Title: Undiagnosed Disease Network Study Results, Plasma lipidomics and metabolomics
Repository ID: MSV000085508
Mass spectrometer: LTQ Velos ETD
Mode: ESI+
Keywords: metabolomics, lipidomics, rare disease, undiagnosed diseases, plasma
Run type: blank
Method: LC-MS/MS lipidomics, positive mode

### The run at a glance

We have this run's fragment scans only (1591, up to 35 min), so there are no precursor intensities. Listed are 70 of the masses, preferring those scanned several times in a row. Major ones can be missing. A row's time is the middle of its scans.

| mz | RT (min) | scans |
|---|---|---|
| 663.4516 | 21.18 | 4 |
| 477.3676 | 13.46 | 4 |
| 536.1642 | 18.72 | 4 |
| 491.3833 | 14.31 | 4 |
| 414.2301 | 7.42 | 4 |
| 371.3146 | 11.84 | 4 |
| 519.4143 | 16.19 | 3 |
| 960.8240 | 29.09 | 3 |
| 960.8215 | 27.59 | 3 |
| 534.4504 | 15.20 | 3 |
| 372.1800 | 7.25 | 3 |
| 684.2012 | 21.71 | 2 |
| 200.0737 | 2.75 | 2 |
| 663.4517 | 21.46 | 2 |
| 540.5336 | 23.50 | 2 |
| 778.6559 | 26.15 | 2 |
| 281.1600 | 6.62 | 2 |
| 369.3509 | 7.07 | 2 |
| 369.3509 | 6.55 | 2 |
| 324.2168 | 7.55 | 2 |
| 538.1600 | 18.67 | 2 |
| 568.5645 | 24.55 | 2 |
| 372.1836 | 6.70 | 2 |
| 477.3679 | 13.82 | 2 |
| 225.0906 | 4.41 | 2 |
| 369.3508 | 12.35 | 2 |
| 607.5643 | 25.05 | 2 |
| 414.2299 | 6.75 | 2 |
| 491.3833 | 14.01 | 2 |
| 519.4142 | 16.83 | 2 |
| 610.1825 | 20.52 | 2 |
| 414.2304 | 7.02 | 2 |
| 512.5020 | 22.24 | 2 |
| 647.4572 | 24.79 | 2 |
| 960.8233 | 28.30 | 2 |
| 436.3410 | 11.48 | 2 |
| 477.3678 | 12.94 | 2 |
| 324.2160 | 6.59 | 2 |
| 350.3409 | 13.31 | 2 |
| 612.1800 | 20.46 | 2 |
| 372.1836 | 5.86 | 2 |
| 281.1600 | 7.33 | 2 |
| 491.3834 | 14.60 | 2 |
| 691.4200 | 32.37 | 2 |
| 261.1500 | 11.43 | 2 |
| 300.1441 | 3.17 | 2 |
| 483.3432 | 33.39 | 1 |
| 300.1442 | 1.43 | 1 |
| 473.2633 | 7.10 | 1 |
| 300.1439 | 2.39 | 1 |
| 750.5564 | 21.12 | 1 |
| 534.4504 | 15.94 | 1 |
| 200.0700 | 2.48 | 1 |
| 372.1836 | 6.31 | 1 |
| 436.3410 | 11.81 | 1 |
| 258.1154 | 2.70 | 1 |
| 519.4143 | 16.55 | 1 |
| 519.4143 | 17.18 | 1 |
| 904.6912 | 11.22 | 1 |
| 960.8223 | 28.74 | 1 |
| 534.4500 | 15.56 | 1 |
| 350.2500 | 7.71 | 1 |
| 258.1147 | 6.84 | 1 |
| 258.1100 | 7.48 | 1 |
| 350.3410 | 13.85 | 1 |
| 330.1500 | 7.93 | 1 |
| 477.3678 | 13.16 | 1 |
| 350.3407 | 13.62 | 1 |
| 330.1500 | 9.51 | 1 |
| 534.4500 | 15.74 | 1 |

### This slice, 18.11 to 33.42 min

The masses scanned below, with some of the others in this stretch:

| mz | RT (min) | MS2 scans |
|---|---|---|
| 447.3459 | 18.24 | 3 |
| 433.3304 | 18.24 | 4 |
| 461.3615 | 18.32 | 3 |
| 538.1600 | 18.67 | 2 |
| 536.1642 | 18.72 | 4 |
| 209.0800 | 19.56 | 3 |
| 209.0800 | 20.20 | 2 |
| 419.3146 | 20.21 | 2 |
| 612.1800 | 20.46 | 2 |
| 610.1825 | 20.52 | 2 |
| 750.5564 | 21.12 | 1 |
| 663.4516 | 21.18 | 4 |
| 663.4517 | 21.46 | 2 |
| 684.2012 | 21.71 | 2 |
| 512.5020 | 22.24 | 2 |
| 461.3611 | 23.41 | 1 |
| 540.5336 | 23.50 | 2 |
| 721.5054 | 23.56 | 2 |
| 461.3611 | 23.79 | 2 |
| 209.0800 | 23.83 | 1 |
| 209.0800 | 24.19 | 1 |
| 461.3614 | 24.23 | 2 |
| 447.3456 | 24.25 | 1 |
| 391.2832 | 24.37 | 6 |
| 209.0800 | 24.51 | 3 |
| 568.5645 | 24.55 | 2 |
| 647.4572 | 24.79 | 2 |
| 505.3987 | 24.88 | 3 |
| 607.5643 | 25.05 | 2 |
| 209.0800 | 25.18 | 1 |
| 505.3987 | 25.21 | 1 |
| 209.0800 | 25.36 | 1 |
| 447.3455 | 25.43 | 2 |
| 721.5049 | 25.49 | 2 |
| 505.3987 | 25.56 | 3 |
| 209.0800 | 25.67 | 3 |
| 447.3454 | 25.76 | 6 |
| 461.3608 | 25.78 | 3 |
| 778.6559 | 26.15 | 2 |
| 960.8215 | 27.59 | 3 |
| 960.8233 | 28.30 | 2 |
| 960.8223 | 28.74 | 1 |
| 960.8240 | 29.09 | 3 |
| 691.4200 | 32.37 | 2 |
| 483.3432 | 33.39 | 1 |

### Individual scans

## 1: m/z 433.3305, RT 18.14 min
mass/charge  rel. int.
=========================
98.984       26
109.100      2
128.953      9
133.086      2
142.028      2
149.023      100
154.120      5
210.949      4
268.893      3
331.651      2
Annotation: Ion formula probably C27H45O4+. Confidence 0.58.
Peaks:
149.023 C8H5O3+
Candidates for C27H44O4 [M+H]+, with the chance of each:
2-O-decyl 1-O-nonyl benzene-1,2-dicarboxylate, CCCCCCCCCCOC(=O)c1ccccc1C(=O)OCCCCCCCCC (16%)
none of these (84%)

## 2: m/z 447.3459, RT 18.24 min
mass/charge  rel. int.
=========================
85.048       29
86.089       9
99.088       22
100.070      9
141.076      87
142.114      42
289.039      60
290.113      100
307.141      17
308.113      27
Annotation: Ion formula probably C28H47O4+. This scan alone may not settle the call. Some main peaks are unassigned, so the spectrum may be mixed.

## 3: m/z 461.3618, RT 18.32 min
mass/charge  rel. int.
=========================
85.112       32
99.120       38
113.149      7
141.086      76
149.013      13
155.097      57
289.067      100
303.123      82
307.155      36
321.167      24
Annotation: Ion formula C29H49O4+; adduct and structure open. This scan alone may not settle the call. Some main peaks are unassigned, so the spectrum may be mixed.

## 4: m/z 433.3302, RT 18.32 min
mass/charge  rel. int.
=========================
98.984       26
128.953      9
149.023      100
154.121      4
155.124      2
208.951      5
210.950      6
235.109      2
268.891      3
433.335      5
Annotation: Ion formula probably C27H45O4+. Confidence 0.58.
Peaks:
433.335 C27H45O4+ (precursor)
149.023 C8H5O3+
Candidates for C27H44O4 [M+H]+, with the chance of each:
2-O-decyl 1-O-nonyl benzene-1,2-dicarboxylate, CCCCCCCCCCOC(=O)c1ccccc1C(=O)OCCCCCCCCC (16%)
none of these (84%)

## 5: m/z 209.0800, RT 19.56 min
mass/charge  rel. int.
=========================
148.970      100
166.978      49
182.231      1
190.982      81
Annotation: Reads as inorganic or metal-containing ion. Confidence 0.80.

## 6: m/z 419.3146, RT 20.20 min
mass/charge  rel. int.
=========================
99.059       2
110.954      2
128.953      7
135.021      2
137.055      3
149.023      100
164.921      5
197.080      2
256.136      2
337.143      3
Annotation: Ion formula C26H43O4+; adduct and structure open. Confidence 0.95. Likely class: Benzene and substituted derivatives.
Peaks:
149.023 C8H5O3+
Candidates for C26H42O4 [M+H]+, with the chance of each:
Diisononyl phthalate, CC(C)CCCCCCOC(=O)c1ccccc1C(=O)OCCCCCCC(C)C (14%)
Octyl decyl phthalate, CCCCCCCCCCOC(=O)c1ccccc1C(=O)OCCCCCCCC (4%)
Di(2-nonyl) phthalate, CCCCCCCC(C)OC(=O)c1ccccc1C(=O)OC(C)CCCCCCC (3%)
none of these (79%)

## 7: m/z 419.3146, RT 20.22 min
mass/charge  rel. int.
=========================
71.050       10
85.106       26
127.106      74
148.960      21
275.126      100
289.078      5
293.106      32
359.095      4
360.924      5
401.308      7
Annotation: Ion formula probably C26H43O4+. Some main peaks are unassigned, so the spectrum may be mixed.

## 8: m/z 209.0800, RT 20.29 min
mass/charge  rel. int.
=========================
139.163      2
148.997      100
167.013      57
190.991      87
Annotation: Ion formula probably C11H13O4+. This scan alone may not settle the call. Some main peaks are unassigned, so the spectrum may be mixed.

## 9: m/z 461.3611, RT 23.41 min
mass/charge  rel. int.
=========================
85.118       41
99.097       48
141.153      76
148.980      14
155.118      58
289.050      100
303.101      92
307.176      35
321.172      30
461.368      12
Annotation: Ion formula probably C29H49O4+. This scan alone may not settle the call. Some main peaks are unassigned, so the spectrum may be mixed.

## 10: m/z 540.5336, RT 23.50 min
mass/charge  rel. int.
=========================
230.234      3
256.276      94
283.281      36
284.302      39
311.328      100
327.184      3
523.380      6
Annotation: Ion formula C34H70NO3+; adduct and structure open. This scan alone may not settle the call.

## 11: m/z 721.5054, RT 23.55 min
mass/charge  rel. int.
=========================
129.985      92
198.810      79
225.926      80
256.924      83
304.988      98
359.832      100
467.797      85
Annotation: Ion formula probably C38H74O10P+. This scan alone may not settle the call.

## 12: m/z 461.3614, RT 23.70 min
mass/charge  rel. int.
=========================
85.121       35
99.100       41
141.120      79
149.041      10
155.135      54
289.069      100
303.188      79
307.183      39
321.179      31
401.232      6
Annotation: Ion formula C29H49O4+; adduct and structure open. This scan alone may not settle the call. Some main peaks are unassigned, so the spectrum may be mixed.

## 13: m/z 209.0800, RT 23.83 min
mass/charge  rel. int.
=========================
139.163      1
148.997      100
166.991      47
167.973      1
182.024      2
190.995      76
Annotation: Ion formula probably C11H13O4+. This scan alone may not settle the call. Some main peaks are unassigned, so the spectrum may be mixed.

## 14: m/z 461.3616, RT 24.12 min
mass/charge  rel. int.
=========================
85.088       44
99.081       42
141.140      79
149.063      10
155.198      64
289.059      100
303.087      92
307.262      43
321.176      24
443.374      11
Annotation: Ion formula C29H49O4+; adduct and structure open. This scan alone may not settle the call. Some main peaks are unassigned, so the spectrum may be mixed.

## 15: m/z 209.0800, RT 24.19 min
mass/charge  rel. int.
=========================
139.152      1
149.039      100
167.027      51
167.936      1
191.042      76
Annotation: Ion formula probably C11H13O4+. This scan alone may not settle the call. Some main peaks are unassigned, so the spectrum may be mixed.

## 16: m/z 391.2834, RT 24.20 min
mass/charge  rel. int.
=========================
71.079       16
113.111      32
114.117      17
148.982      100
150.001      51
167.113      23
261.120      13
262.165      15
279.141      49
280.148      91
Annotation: Ion formula probably C24H39O4+. This scan alone may not settle the call. Some main peaks are unassigned, so the spectrum may be mixed.

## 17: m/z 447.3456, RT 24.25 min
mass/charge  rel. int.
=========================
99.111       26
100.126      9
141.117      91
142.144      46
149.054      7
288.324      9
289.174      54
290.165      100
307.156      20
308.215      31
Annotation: Ion formula probably C28H47O4+. Some main peaks are unassigned, so the spectrum may be mixed.

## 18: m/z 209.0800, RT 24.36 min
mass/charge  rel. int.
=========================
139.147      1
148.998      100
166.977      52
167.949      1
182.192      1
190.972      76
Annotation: Ion formula probably C11H13O4+. Some main peaks are unassigned, so the spectrum may be mixed.

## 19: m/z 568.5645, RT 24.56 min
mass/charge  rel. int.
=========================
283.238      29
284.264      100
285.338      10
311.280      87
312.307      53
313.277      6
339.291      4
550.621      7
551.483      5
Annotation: Ion formula probably C36H74NO3+.

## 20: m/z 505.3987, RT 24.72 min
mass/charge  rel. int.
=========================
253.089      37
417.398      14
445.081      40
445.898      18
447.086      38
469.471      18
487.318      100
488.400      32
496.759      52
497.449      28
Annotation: Ion formula probably C30H53N2O4+. This scan alone may not settle the call.

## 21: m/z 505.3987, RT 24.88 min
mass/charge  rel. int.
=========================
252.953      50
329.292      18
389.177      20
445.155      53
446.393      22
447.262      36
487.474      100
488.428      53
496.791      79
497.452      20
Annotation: Ion formula probably C30H53N2O4+. This scan alone may not settle the call. Some main peaks are unassigned, so the spectrum may be mixed.

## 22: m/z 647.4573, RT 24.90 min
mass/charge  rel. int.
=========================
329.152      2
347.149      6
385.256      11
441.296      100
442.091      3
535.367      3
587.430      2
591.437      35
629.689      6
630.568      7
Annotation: Ion formula probably C42H64O3P+. This scan alone may not settle the call.

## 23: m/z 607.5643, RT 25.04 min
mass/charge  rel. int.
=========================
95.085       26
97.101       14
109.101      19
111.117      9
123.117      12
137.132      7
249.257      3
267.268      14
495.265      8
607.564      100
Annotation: Ion formula C39H75O4+; adduct and structure open. Confidence 1.00. Likely class: Glycerolipids.
Peaks:
607.564 C39H75O4+ (precursor)
267.268 C18H35O+
249.257 C18H33+
137.132 C10H17+
123.117 C9H15+
111.117 C8H15+
109.101 C8H13+
97.101 C7H13+
95.085 C7H11+

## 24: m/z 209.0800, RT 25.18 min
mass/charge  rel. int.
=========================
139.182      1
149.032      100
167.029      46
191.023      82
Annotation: Ion formula probably C11H13O4+. This scan alone may not settle the call. Some main peaks are unassigned, so the spectrum may be mixed.

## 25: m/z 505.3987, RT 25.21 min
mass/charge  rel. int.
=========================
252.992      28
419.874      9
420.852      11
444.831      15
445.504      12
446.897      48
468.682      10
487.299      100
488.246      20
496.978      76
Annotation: Ion formula probably C30H53N2O4+. This scan alone may not settle the call. Some main peaks are unassigned, so the spectrum may be mixed.

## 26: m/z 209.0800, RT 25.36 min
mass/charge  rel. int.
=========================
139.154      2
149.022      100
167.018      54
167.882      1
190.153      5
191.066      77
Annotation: Ion formula C11H13O4+; adduct and structure open. This scan alone may not settle the call. Some main peaks are unassigned, so the spectrum may be mixed.

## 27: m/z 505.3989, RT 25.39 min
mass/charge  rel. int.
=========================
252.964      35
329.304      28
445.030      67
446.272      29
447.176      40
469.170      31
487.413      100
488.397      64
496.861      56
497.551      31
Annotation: Ion formula probably C30H53N2O4+. This scan alone may not settle the call.

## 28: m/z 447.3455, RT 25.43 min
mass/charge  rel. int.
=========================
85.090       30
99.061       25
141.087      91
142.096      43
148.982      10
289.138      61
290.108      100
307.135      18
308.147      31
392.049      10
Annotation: Ion formula probably C28H47O4+. Some main peaks are unassigned, so the spectrum may be mixed.

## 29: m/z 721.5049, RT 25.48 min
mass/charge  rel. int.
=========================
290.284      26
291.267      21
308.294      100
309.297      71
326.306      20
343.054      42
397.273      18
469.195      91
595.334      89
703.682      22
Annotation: No confident match or formula.

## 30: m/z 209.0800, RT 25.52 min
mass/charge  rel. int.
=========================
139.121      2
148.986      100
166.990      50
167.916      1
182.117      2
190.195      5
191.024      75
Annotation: Ion formula C11H13O4+; adduct and structure open. This scan alone may not settle the call. Some main peaks are unassigned, so the spectrum may be mixed.

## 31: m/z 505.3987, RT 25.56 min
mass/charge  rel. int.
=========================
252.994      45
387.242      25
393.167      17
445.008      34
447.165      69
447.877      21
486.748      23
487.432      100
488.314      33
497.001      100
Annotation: Ion formula probably C30H53N2O4+. This scan alone may not settle the call.

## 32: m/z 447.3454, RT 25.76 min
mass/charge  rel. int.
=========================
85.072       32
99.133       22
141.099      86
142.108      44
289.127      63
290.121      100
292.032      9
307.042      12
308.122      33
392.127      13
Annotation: Ion formula probably C28H47O4+. This scan alone may not settle the call. Some main peaks are unassigned, so the spectrum may be mixed.

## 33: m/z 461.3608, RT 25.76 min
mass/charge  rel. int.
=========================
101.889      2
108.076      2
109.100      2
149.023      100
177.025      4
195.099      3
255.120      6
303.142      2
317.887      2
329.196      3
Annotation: Ion C29H49O4+, likely [M+H]+ of C29H48O4; structure open. Confidence 0.90. Likely class: Benzene and substituted derivatives. This scan alone may not settle the call.
Peaks:
149.023 C8H5O3+
Candidates for C29H48O4 [M+H]+, with the chance of each:
1-O-decyl 2-O-undecyl benzene-1,2-dicarboxylate, CCCCCCCCCCCOC(=O)c1ccccc1C(=O)OCCCCCCCCCC (19%)
2-henicosoxycarbonylbenzoic acid, CCCCCCCCCCCCCCCCCCCCCOC(=O)c1ccccc1C(=O)O (9%)
none of these (72%)

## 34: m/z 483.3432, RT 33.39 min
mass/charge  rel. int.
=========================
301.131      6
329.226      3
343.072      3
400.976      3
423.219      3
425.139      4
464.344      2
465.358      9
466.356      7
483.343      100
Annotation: Ion formula probably C29H48NaO4+. Another ion of the same compound would help confirm this.

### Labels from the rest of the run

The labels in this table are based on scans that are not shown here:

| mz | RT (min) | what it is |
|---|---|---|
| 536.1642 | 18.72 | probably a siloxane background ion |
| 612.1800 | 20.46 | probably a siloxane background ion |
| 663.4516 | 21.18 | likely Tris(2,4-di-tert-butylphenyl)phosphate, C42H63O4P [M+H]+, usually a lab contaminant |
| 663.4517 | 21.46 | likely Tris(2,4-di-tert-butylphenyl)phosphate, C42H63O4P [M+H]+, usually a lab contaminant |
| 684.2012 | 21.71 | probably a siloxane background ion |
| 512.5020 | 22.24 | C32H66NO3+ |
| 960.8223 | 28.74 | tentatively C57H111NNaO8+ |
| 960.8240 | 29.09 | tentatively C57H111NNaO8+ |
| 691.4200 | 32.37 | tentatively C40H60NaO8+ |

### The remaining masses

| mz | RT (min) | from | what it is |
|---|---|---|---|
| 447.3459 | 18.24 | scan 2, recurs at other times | tentatively C28H47O4+ (the spectrum may be mixed) (perhaps background, or a peak's tail) |
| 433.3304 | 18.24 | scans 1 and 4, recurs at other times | tentatively C27H45O4+ (perhaps background, or a peak's tail) |
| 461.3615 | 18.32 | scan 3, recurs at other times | probably C29H49O4+ (the spectrum may be mixed) (perhaps background, or a peak's tail) |
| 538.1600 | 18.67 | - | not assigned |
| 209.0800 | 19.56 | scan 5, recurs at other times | probably an inorganic or metal-containing ion (perhaps background, or a peak's tail) |
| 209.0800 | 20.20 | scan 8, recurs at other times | tentatively C11H13O4+ (the spectrum may be mixed) (perhaps background, or a peak's tail) |
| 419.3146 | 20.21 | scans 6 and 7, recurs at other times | C26H43O4+ (perhaps background, or a peak's tail) |
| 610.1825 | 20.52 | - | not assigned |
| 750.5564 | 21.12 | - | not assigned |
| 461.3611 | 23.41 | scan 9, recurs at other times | tentatively C29H49O4+ (the spectrum may be mixed) (perhaps background, or a peak's tail) |
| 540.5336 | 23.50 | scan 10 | probably C34H70NO3+ |
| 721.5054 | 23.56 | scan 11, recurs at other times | tentatively C38H74O10P+ (perhaps background, or a peak's tail) |
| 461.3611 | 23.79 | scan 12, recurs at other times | probably C29H49O4+ (the spectrum may be mixed) (perhaps background, or a peak's tail) |
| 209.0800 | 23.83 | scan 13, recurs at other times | tentatively C11H13O4+ (the spectrum may be mixed) (perhaps background, or a peak's tail) |
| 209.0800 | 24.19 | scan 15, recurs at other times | tentatively C11H13O4+ (the spectrum may be mixed) (perhaps background, or a peak's tail) |
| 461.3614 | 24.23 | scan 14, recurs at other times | probably C29H49O4+ (the spectrum may be mixed) (perhaps background, or a peak's tail) |
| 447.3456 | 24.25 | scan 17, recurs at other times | tentatively C28H47O4+ (the spectrum may be mixed) (perhaps background, or a peak's tail) |
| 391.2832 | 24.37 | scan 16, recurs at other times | tentatively C24H39O4+ (the spectrum may be mixed) (perhaps background, or a peak's tail) |
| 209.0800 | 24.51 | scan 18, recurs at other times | tentatively C11H13O4+ (the spectrum may be mixed) (perhaps background, or a peak's tail) |
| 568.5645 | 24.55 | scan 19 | tentatively C36H74NO3+ |
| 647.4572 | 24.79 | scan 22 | tentatively C42H64O3P+ |
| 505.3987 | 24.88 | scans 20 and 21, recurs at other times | tentatively C30H53N2O4+ (perhaps background, or a peak's tail) |
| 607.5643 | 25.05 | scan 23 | C39H75O4+ |
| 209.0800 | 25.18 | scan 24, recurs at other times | tentatively C11H13O4+ (the spectrum may be mixed) (perhaps background, or a peak's tail) |
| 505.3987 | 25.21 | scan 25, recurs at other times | tentatively C30H53N2O4+ (the spectrum may be mixed) (perhaps background, or a peak's tail) |
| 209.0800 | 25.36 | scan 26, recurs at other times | probably C11H13O4+ (the spectrum may be mixed) (perhaps background, or a peak's tail) |
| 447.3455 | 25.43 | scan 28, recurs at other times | tentatively C28H47O4+ (the spectrum may be mixed) (perhaps background, or a peak's tail) |
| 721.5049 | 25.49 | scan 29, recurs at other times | not assigned (perhaps background, or a peak's tail) |
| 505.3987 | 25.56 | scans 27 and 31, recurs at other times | tentatively C30H53N2O4+ (perhaps background, or a peak's tail) |
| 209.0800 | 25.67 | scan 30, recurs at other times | probably C11H13O4+ (the spectrum may be mixed) (perhaps background, or a peak's tail) |
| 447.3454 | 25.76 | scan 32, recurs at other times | tentatively C28H47O4+ (the spectrum may be mixed) (perhaps background, or a peak's tail) |
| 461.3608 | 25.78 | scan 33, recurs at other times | probably C29H48O4 [M+H]+ (perhaps background, or a peak's tail) |
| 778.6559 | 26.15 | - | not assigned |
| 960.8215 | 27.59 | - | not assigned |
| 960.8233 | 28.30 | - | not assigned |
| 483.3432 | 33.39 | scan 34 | tentatively C29H48NaO4+ |